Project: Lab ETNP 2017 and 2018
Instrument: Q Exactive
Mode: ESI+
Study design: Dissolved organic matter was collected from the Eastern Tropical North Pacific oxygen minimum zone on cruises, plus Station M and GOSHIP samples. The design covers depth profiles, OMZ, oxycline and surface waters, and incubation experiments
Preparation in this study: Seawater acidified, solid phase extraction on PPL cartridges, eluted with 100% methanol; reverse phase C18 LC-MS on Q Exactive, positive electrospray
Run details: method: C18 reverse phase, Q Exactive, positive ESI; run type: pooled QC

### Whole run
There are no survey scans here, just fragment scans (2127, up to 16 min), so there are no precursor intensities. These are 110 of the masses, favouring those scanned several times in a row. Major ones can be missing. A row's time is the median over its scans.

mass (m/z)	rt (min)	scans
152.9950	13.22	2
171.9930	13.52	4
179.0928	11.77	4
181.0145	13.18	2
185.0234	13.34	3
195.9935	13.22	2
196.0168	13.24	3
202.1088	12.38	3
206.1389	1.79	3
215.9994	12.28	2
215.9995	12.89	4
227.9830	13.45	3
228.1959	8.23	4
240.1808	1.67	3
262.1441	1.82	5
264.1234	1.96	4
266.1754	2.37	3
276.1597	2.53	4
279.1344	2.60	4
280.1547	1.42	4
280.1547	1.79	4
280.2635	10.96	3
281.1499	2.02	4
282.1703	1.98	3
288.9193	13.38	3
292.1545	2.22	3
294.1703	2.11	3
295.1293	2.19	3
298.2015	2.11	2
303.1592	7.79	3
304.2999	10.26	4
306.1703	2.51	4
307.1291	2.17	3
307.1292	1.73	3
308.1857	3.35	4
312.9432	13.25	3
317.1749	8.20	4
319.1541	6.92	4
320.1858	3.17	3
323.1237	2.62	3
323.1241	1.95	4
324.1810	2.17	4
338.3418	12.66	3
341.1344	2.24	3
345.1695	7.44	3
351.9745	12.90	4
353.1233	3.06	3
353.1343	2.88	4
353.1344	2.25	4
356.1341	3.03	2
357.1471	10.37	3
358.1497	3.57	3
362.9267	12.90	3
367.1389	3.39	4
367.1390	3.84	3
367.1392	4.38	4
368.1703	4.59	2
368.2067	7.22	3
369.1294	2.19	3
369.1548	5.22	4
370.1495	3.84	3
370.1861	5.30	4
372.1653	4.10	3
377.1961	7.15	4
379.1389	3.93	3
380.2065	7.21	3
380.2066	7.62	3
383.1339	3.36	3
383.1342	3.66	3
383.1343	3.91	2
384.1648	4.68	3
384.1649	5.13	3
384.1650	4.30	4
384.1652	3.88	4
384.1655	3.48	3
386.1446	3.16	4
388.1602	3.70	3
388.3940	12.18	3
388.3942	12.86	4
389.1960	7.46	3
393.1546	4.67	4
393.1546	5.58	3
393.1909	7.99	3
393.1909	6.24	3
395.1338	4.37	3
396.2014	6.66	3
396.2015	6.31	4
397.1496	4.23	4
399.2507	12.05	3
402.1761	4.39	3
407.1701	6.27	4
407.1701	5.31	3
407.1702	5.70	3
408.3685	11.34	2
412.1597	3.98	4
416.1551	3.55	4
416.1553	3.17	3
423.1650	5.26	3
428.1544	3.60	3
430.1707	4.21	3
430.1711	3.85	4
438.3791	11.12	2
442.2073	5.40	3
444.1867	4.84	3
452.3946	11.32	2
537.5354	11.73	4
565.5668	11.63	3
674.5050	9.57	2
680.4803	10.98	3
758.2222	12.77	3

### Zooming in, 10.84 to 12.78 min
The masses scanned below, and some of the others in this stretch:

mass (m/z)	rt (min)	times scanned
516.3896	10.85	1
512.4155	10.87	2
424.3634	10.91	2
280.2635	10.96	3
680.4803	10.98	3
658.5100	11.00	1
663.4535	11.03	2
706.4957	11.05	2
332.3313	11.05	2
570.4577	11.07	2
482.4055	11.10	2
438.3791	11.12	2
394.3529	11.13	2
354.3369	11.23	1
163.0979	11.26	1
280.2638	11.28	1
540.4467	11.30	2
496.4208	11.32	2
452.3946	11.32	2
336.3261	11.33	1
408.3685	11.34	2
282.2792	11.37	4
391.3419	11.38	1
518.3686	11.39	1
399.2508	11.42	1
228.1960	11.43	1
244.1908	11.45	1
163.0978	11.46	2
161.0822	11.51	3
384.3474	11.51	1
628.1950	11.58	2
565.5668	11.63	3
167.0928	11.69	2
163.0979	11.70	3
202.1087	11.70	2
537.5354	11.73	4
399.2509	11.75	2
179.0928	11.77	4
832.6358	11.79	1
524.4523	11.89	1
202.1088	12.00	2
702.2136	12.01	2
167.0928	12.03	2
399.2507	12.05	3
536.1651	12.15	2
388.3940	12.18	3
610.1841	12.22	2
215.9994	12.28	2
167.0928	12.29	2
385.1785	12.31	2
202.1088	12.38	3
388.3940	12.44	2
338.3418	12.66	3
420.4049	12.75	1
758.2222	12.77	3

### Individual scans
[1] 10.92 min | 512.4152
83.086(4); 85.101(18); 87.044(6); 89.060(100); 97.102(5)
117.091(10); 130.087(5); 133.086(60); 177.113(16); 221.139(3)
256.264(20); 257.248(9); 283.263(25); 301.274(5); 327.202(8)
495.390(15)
Composition C26H58NO8+; not identified further.
Fragment ions: 83.086 C6H11+ | 85.101 C6H13+ | 87.044 C4H7O2+ | 89.060 C4H9O2+ | 97.102 C7H13+ | 117.091 C6H13O2+ | 133.086 C6H13O3+ | 177.113 C8H17O4+ | 256.264 C16H34NO+ | 257.248 C16H33O2+ | 327.202 C14H31O8+ loss of C12H27N | 495.390 C26H55O8+ loss of NH3

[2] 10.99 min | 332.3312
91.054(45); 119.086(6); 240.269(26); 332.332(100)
Benzyl-dimethyl-tetradecylammonium, CCCCCCCCCCCCCC[N+](C)(C)Cc1ccccc1 or a close isomer (C23H42N, [M]+).
Fragment ions: 91.054 C7H7+ | 119.086 C9H11+ | 240.269 C16H34N+ loss of C7H8 | 332.332 precursor

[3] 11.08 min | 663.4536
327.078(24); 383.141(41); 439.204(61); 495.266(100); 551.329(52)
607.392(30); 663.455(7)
Neutral formula C42H63O4P ([M+H]+); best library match Tris(2,4-di-tert-butylphenyl)phosphate, SMILES CC(C)(C)c1ccc(OP(=O)(Oc2ccc(C(C)(C)C)cc2C(C)(C)C)Oc2ccc(C(C)(C)C)cc2C(C)(C)C)c(C(C)(C)C)c1.
Fragment ions: 383.141 C22H24O4P+ | 439.204 C26H32O4P+ | 495.266 C30H40O4P+ loss of C12H24 | 551.329 C34H48O4P+ loss of C8H16 | 607.392 C38H56O4P+ loss of C4H8 | 663.455 precursor

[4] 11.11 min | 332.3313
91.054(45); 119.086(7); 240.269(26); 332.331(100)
Benzyl-dimethyl-tetradecylammonium, CCCCCCCCCCCCCC[N+](C)(C)Cc1ccccc1 or a close isomer (C23H42N, [M]+). Likely class: Benzene and substituted derivatives.
Fragment ions: 91.054 C7H7+ | 119.086 C9H11+ | 240.269 C16H34N+ loss of C7H8 | 332.331 precursor

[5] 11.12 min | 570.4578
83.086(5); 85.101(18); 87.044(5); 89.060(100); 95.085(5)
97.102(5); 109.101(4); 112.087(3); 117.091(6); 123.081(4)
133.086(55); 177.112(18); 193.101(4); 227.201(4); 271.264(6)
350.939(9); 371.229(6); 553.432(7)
Likely formula C29H60O9 ([M+NH4]+, ion C29H64NO9+).
Fragment ions: 83.086 C6H11+ | 85.101 C6H13+ | 87.044 C4H7O2+ | 89.060 C4H9O2+ | 95.085 C7H11+ | 97.102 C7H13+ | 117.091 C6H13O2+ | 133.086 C6H13O3+ | 177.112 C8H17O4+ | 193.101 C15H13+ | 271.264 C17H35O2+ | 371.229 C16H35O9+ loss of C13H29N | 553.432 C29H61O9+ loss of NH3

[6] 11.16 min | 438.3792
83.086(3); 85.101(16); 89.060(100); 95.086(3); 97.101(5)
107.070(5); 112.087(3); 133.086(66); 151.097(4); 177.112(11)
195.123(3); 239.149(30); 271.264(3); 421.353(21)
Likely formula C23H48O6 ([M+NH4]+, ion C23H52NO6+).
Fragment ions: 85.101 C6H13+ | 97.101 C7H13+ | 107.070 C4H11O3+ | 239.149 C10H23O6+ loss of C13H29N | 421.353 C23H49O6+ loss of NH3

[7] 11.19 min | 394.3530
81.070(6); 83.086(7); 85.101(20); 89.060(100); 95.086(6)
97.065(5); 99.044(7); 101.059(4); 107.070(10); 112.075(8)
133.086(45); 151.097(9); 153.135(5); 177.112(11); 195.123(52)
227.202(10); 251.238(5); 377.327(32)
Likely formula C21H44O5 ([M+NH4]+, ion C21H48NO5+). Likely class: Organooxygen compounds.
Fragment ions: 81.070 C6H9+ | 83.086 C6H11+ | 85.101 C6H13+ | 95.086 C7H11+ | 97.065 C6H9O+ | 99.044 C5H7O2+ | 107.070 C4H11O3+ | 151.097 C6H15O4+ | 195.123 C8H19O5+ loss of C13H29N | 377.327 C21H45O5+ loss of NH3

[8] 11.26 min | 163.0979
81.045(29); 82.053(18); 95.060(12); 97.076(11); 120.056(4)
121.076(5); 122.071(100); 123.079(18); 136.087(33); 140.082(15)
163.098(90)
Composition C8H11N4+; not identified further.
Fragment ions: 81.045 C4H5N2+ loss of C4H6N2 | 95.060 C5H7N2+ loss of C3H4N2 | 97.076 C5H9N2+ loss of C3H2N2 | 121.076 C7H9N2+ loss of CH2N2 | 122.071 C6H8N3+ loss of C2H3N | 123.079 C6H9N3+• | 136.087 C7H10N3+ loss of HCN | 163.098 precursor

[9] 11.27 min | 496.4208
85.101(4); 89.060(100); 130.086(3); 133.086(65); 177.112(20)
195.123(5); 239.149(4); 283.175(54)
Likely formula C26H54O7 ([M+NH4]+, ion C26H58NO7+).
Fragment ions: 85.101 C6H13+ | 195.123 C8H19O5+ | 239.149 C10H23O6+ | 283.175 C12H27O7+

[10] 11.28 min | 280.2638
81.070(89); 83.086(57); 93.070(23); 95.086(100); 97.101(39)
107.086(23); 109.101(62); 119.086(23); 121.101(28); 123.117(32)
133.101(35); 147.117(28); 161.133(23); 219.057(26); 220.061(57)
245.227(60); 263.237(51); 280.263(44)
Composition C18H34NO+; not identified further.
Fragment ions: 81.070 C6H9+ loss of C12H25NO | 83.086 C6H11+ loss of C12H23NO | 93.070 C7H9+ loss of C11H25NO | 95.086 C7H11+ loss of C11H23NO | 97.101 C7H13+ loss of C11H21NO | 107.086 C8H11+ loss of C10H23NO | 109.101 C8H13+ loss of C10H21NO | 119.086 C9H11+ | 121.101 C9H13+ loss of C9H21NO | 123.117 C9H15+ loss of C9H19NO | 133.101 C10H13+ | 147.117 C11H15+ | 245.227 C18H29+ loss of H2O + NH3 | 263.237 C18H31O+ loss of NH3 | 280.263 precursor

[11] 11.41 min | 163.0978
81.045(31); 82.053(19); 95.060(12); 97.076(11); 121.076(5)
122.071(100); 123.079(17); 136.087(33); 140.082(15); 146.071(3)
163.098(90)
Composition C8H11N4+; not identified further.
Fragment ions: 81.045 C4H5N2+ loss of C4H6N2 | 95.060 C5H7N2+ loss of C3H4N2 | 97.076 C5H9N2+ loss of C3H2N2 | 121.076 C7H9N2+ loss of CH2N2 | 122.071 C6H8N3+ loss of C2H3N | 123.079 C6H9N3+• | 136.087 C7H10N3+ loss of HCN | 163.098 precursor

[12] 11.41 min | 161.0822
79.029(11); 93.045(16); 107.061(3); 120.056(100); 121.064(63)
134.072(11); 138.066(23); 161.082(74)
Composition C8H9N4+; not identified further.
Fragment ions: 79.029 C4H3N2+ loss of C4H6N2 | 93.045 C5H5N2+ loss of C3H4N2 | 120.056 C6H6N3+ loss of C2H3N | 121.064 C6H7N3+• | 134.072 C7H8N3+ loss of HCN | 161.082 precursor

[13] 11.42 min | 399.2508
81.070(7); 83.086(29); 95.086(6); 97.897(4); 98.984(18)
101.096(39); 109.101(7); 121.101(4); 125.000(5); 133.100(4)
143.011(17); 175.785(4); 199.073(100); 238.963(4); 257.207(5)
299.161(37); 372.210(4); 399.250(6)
Tentative: Tri(butoxyethyl)phosphate (C18H39O7P, [M+H]+), CCCCOCCOP(=O)(OCCOCCCC)OCCOCCCC, or a close isomer.
Fragment ions: 83.086 C6H11+ | 98.984 H4O4P+ | 101.096 C6H13O+ | 125.000 C2H6O4P+ | 143.011 C2H8O5P+ | 199.073 C6H16O5P+ | 299.161 C12H28O6P+ loss of C6H12O | 399.250 precursor

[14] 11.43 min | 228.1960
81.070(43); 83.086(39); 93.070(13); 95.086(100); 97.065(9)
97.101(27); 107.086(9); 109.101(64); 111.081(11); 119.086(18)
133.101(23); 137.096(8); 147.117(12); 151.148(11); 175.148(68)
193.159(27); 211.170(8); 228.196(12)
Composition C13H26NO2+; not identified further.
Fragment ions: 81.070 C6H9+ loss of C7H17NO2 | 83.086 C6H11+ loss of C7H15NO2 | 93.070 C7H9+ | 95.086 C7H11+ loss of C6H15NO2 | 97.065 C6H9O+ loss of C7H17NO | 97.101 C7H13+ loss of C6H13NO2 | 107.086 C8H11+ | 109.101 C8H13+ loss of C5H13NO2 | 111.081 C7H11O+ loss of C6H15NO | 119.086 C9H11+ | 133.101 C10H13+ | 147.117 C11H15+ | 151.148 C11H19+ loss of C2H7NO2 | 175.148 C13H19+ loss of 2 H2O + NH3 | 193.159 C13H21O+ loss of H2O + NH3 | 211.170 C13H23O2+ loss of NH3 | 228.196 precursor

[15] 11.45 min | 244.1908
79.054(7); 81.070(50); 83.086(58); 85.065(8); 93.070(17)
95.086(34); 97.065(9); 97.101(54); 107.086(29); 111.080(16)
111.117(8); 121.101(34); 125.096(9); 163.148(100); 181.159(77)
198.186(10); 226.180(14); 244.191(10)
Composition C13H26NO3+; not identified further.
Fragment ions: 79.054 C6H7+ | 81.070 C6H9+ loss of C7H17NO3 | 83.086 C6H11+ loss of C7H15NO3 | 85.065 C5H9O+ loss of C8H17NO2 | 93.070 C7H9+ | 95.086 C7H11+ loss of C6H15NO3 | 97.065 C6H9O+ loss of C7H17NO2 | 97.101 C7H13+ loss of C6H13NO3 | 107.086 C8H11+ | 111.080 C7H11O+ loss of C6H15NO2 | 111.117 C8H15+ loss of C5H11NO3 | 121.101 C9H13+ | 125.096 C8H13O+ loss of C5H13NO2 | 163.148 C12H19+ | 181.159 C12H21O+ loss of CH5NO2 | 198.186 C12H24NO+ loss of CH2O2 | 226.180 C13H24NO2+ loss of H2O | 244.191 precursor

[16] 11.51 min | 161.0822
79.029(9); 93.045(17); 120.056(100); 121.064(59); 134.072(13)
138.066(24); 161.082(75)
Composition C8H9N4+; not identified further.
Fragment ions: 79.029 C4H3N2+ loss of C4H6N2 | 93.045 C5H5N2+ loss of C3H4N2 | 120.056 C6H6N3+ loss of C2H3N | 121.064 C6H7N3+• | 134.072 C7H8N3+ loss of HCN | 161.082 precursor

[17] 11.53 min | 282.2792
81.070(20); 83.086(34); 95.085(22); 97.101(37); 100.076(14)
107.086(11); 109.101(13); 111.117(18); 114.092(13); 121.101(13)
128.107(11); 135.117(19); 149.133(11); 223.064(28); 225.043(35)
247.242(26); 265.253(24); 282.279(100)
Composition C18H36NO+; not identified further. Possibly formed in the source.
Fragment ions: 81.070 C6H9+ | 83.086 C6H11+ loss of C12H25NO | 95.085 C7H11+ loss of C11H25NO | 97.101 C7H13+ loss of C11H23NO | 100.076 C5H10NO+ loss of C13H26 | 107.086 C8H11+ | 109.101 C8H13+ loss of C10H23NO | 111.117 C8H15+ loss of C10H21NO | 114.092 C6H12NO+ loss of C12H24 | 121.101 C9H13+ | 128.107 C7H14NO+ loss of C11H22 | 135.117 C10H15+ | 149.133 C11H17+ | 247.242 C18H31+ loss of H2O + NH3 | 265.253 C18H33O+ loss of NH3 | 282.279 precursor

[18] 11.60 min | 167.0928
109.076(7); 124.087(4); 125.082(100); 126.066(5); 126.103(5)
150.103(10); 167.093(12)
Likely formula C7H10N4O ([M+H]+, ion C7H11N4O+).
Fragment ions: 109.076 C6H9N2+ loss of CH2N2O | 124.087 C6H10N3+ loss of HNCO | 125.082 C5H9N4+ loss of C2H2O | 126.066 C5H8N3O+ loss of C2H3N | 167.093 precursor
Chance of each structure for C7H10N4O [M+H]+: CC(=O)Nc1nc(C)nc(C)n1 (in silico): 6% | CC(=O)Nc1nnc(C)c(C)n1 (in silico): 5% | N-[6-(methylamino)pyrimidin-4-yl]acetamide, CNc1cc(NC(C)=O)ncn1: 4% | something else: 85%

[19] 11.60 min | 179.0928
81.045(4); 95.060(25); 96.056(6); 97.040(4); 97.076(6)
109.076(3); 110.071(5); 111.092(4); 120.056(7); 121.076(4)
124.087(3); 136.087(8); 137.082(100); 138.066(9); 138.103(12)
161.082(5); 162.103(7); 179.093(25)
Composition C8H11N4O+; not identified further.
Fragment ions: 81.045 C4H5N2+ loss of C4H6N2O | 95.060 C5H7N2+ loss of C3H4N2O | 96.056 C4H6N3+ loss of C4H5NO | 97.040 C4H5N2O+ loss of C4H6N2 | 97.076 C5H9N2+ loss of C3H2N2O | 110.071 C5H8N3+ loss of C3H3NO | 120.056 C6H6N3+ loss of C2H5NO | 136.087 C7H10N3+ loss of HNCO | 137.082 C6H9N4+ loss of C2H2O | 138.066 C6H8N3O+ loss of C2H3N | 161.082 C8H9N4+ loss of H2O | 179.093 precursor

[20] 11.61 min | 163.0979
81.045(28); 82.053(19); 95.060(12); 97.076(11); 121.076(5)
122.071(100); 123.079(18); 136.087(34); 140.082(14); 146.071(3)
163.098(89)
Composition C8H11N4+; not identified further.
Fragment ions: 81.045 C4H5N2+ loss of C4H6N2 | 95.060 C5H7N2+ loss of C3H4N2 | 97.076 C5H9N2+ loss of C3H2N2 | 121.076 C7H9N2+ loss of CH2N2 | 122.071 C6H8N3+ loss of C2H3N | 123.079 C6H9N3+• | 136.087 C7H10N3+ loss of HCN | 163.098 precursor

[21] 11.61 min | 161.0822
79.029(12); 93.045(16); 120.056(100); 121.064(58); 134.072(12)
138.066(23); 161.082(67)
Composition C8H9N4+; not identified further.
Fragment ions: 79.029 C4H3N2+ loss of C4H6N2 | 93.045 C5H5N2+ loss of C3H4N2 | 120.056 C6H6N3+ loss of C2H3N | 121.064 C6H7N3+• | 134.072 C7H8N3+ loss of HCN | 161.082 precursor

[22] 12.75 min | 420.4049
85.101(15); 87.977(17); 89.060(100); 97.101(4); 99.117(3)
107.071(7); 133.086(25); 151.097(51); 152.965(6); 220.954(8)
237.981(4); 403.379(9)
Likely formula C24H50O4 ([M+NH4]+, ion C24H54NO4+).
Fragment ions: 85.101 C6H13+ | 97.101 C7H13+ | 107.071 C4H11O3+ | 151.097 C6H15O4+ | 403.379 C24H51O4+ loss of NH3
Chance of each structure for C24H50O4 [M+NH4]+: 2-[2-(2-octadecoxyethoxy)ethoxy]ethanol, CCCCCCCCCCCCCCCCCCOCCOCCOCCO: 48% | something else: 52%

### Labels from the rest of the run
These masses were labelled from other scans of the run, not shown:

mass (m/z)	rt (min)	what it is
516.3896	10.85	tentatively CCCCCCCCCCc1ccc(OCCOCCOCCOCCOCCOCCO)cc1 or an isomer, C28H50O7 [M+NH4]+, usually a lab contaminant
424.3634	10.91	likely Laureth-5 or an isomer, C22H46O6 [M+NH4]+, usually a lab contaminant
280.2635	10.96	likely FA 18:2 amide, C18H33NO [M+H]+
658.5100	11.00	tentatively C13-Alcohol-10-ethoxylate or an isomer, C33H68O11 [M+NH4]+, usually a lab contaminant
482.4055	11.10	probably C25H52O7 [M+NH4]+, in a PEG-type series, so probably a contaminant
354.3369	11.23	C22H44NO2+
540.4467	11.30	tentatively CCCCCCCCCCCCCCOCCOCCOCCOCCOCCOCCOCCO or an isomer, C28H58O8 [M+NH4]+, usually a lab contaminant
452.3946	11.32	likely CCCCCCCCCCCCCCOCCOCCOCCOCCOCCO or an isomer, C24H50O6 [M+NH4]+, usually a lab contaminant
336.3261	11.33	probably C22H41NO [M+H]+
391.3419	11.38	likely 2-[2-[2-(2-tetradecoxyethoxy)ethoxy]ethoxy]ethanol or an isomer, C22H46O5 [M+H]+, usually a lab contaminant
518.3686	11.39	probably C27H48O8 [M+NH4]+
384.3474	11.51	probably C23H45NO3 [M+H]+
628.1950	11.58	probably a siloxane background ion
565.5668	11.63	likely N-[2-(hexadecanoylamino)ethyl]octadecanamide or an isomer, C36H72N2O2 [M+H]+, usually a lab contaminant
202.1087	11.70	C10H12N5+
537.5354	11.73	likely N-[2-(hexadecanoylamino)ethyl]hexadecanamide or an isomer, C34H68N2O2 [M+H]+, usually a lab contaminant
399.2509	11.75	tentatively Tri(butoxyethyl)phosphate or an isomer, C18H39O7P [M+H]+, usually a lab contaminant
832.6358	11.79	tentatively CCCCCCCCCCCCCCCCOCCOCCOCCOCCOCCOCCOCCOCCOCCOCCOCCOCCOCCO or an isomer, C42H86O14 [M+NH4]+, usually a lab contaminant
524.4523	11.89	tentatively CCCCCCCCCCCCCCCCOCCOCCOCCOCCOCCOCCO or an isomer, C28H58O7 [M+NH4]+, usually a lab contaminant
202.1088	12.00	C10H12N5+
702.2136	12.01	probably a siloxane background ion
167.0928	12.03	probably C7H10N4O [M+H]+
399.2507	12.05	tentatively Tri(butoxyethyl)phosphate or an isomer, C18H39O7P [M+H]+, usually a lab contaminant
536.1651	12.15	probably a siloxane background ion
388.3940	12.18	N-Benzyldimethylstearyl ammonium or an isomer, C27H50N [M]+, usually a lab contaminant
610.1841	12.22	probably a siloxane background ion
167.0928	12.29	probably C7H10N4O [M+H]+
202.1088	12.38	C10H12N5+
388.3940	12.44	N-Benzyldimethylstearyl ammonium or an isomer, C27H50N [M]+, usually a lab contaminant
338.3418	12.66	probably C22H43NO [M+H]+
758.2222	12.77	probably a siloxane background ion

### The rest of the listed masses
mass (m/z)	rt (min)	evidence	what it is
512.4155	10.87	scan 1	C26H58NO8+, in a PEG-type series, so probably a contaminant
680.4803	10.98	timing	probably [M+NH4]+ of the molecule that gives 663.4535 (putatively Tris(2,4-di-tert-butylphenyl)phosphate), usually a lab contaminant
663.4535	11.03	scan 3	putatively Tris(2,4-di-tert-butylphenyl)phosphate, C42H63O4P [M+H]+, usually a lab contaminant
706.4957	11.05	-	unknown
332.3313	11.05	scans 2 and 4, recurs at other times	Benzyl-dimethyl-tetradecylammonium or an isomer, C23H42N [M]+, usually a lab contaminant (perhaps background, or a peak's tail)
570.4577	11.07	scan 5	probably C29H60O9 [M+NH4]+, in a PEG-type series, so probably a contaminant
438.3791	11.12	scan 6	probably C23H48O6 [M+NH4]+, in a PEG-type series, so probably a contaminant
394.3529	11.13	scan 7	probably C21H44O5 [M+NH4]+, in a PEG-type series, so probably a contaminant
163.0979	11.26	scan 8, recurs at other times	C8H11N4+ (perhaps background, or a peak's tail)
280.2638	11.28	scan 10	C18H34NO+
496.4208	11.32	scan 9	probably C26H54O7 [M+NH4]+, in a PEG-type series, so probably a contaminant
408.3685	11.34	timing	probably [M+NH4]+ of the molecule that gives 391.3419 (C22H46O5), usually a lab contaminant
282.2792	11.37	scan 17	C18H36NO+
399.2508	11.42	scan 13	tentatively Tri(butoxyethyl)phosphate or an isomer, C18H39O7P [M+H]+, usually a lab contaminant
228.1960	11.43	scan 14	C13H26NO2+
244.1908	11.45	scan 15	C13H26NO3+
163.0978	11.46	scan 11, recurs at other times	C8H11N4+ (perhaps background, or a peak's tail)
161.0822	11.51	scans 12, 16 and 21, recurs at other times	C8H9N4+ (perhaps background, or a peak's tail)
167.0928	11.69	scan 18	probably C7H10N4O [M+H]+
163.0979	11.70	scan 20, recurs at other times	C8H11N4+ (perhaps background, or a peak's tail)
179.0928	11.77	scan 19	C8H11N4O+
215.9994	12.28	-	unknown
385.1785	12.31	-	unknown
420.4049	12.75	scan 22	probably C24H50O4 [M+NH4]+

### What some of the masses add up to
- At 11.03 min, 2 masses probably come from one molecule, putatively Tris(2,4-di-tert-butylphenyl)phosphate (C42H63O4P), usually a lab contaminant: 663.4535 [M+H]+ and 680.4803 [M+NH4]+.
- At 11.38 min, 2 masses probably come from one molecule, likely 2-[2-[2-(2-tetradecoxyethoxy)ethoxy]ethoxy]ethanol or an isomer (C22H46O5), usually a lab contaminant: 391.3419 [M+H]+ and 408.3685 [M+NH4]+.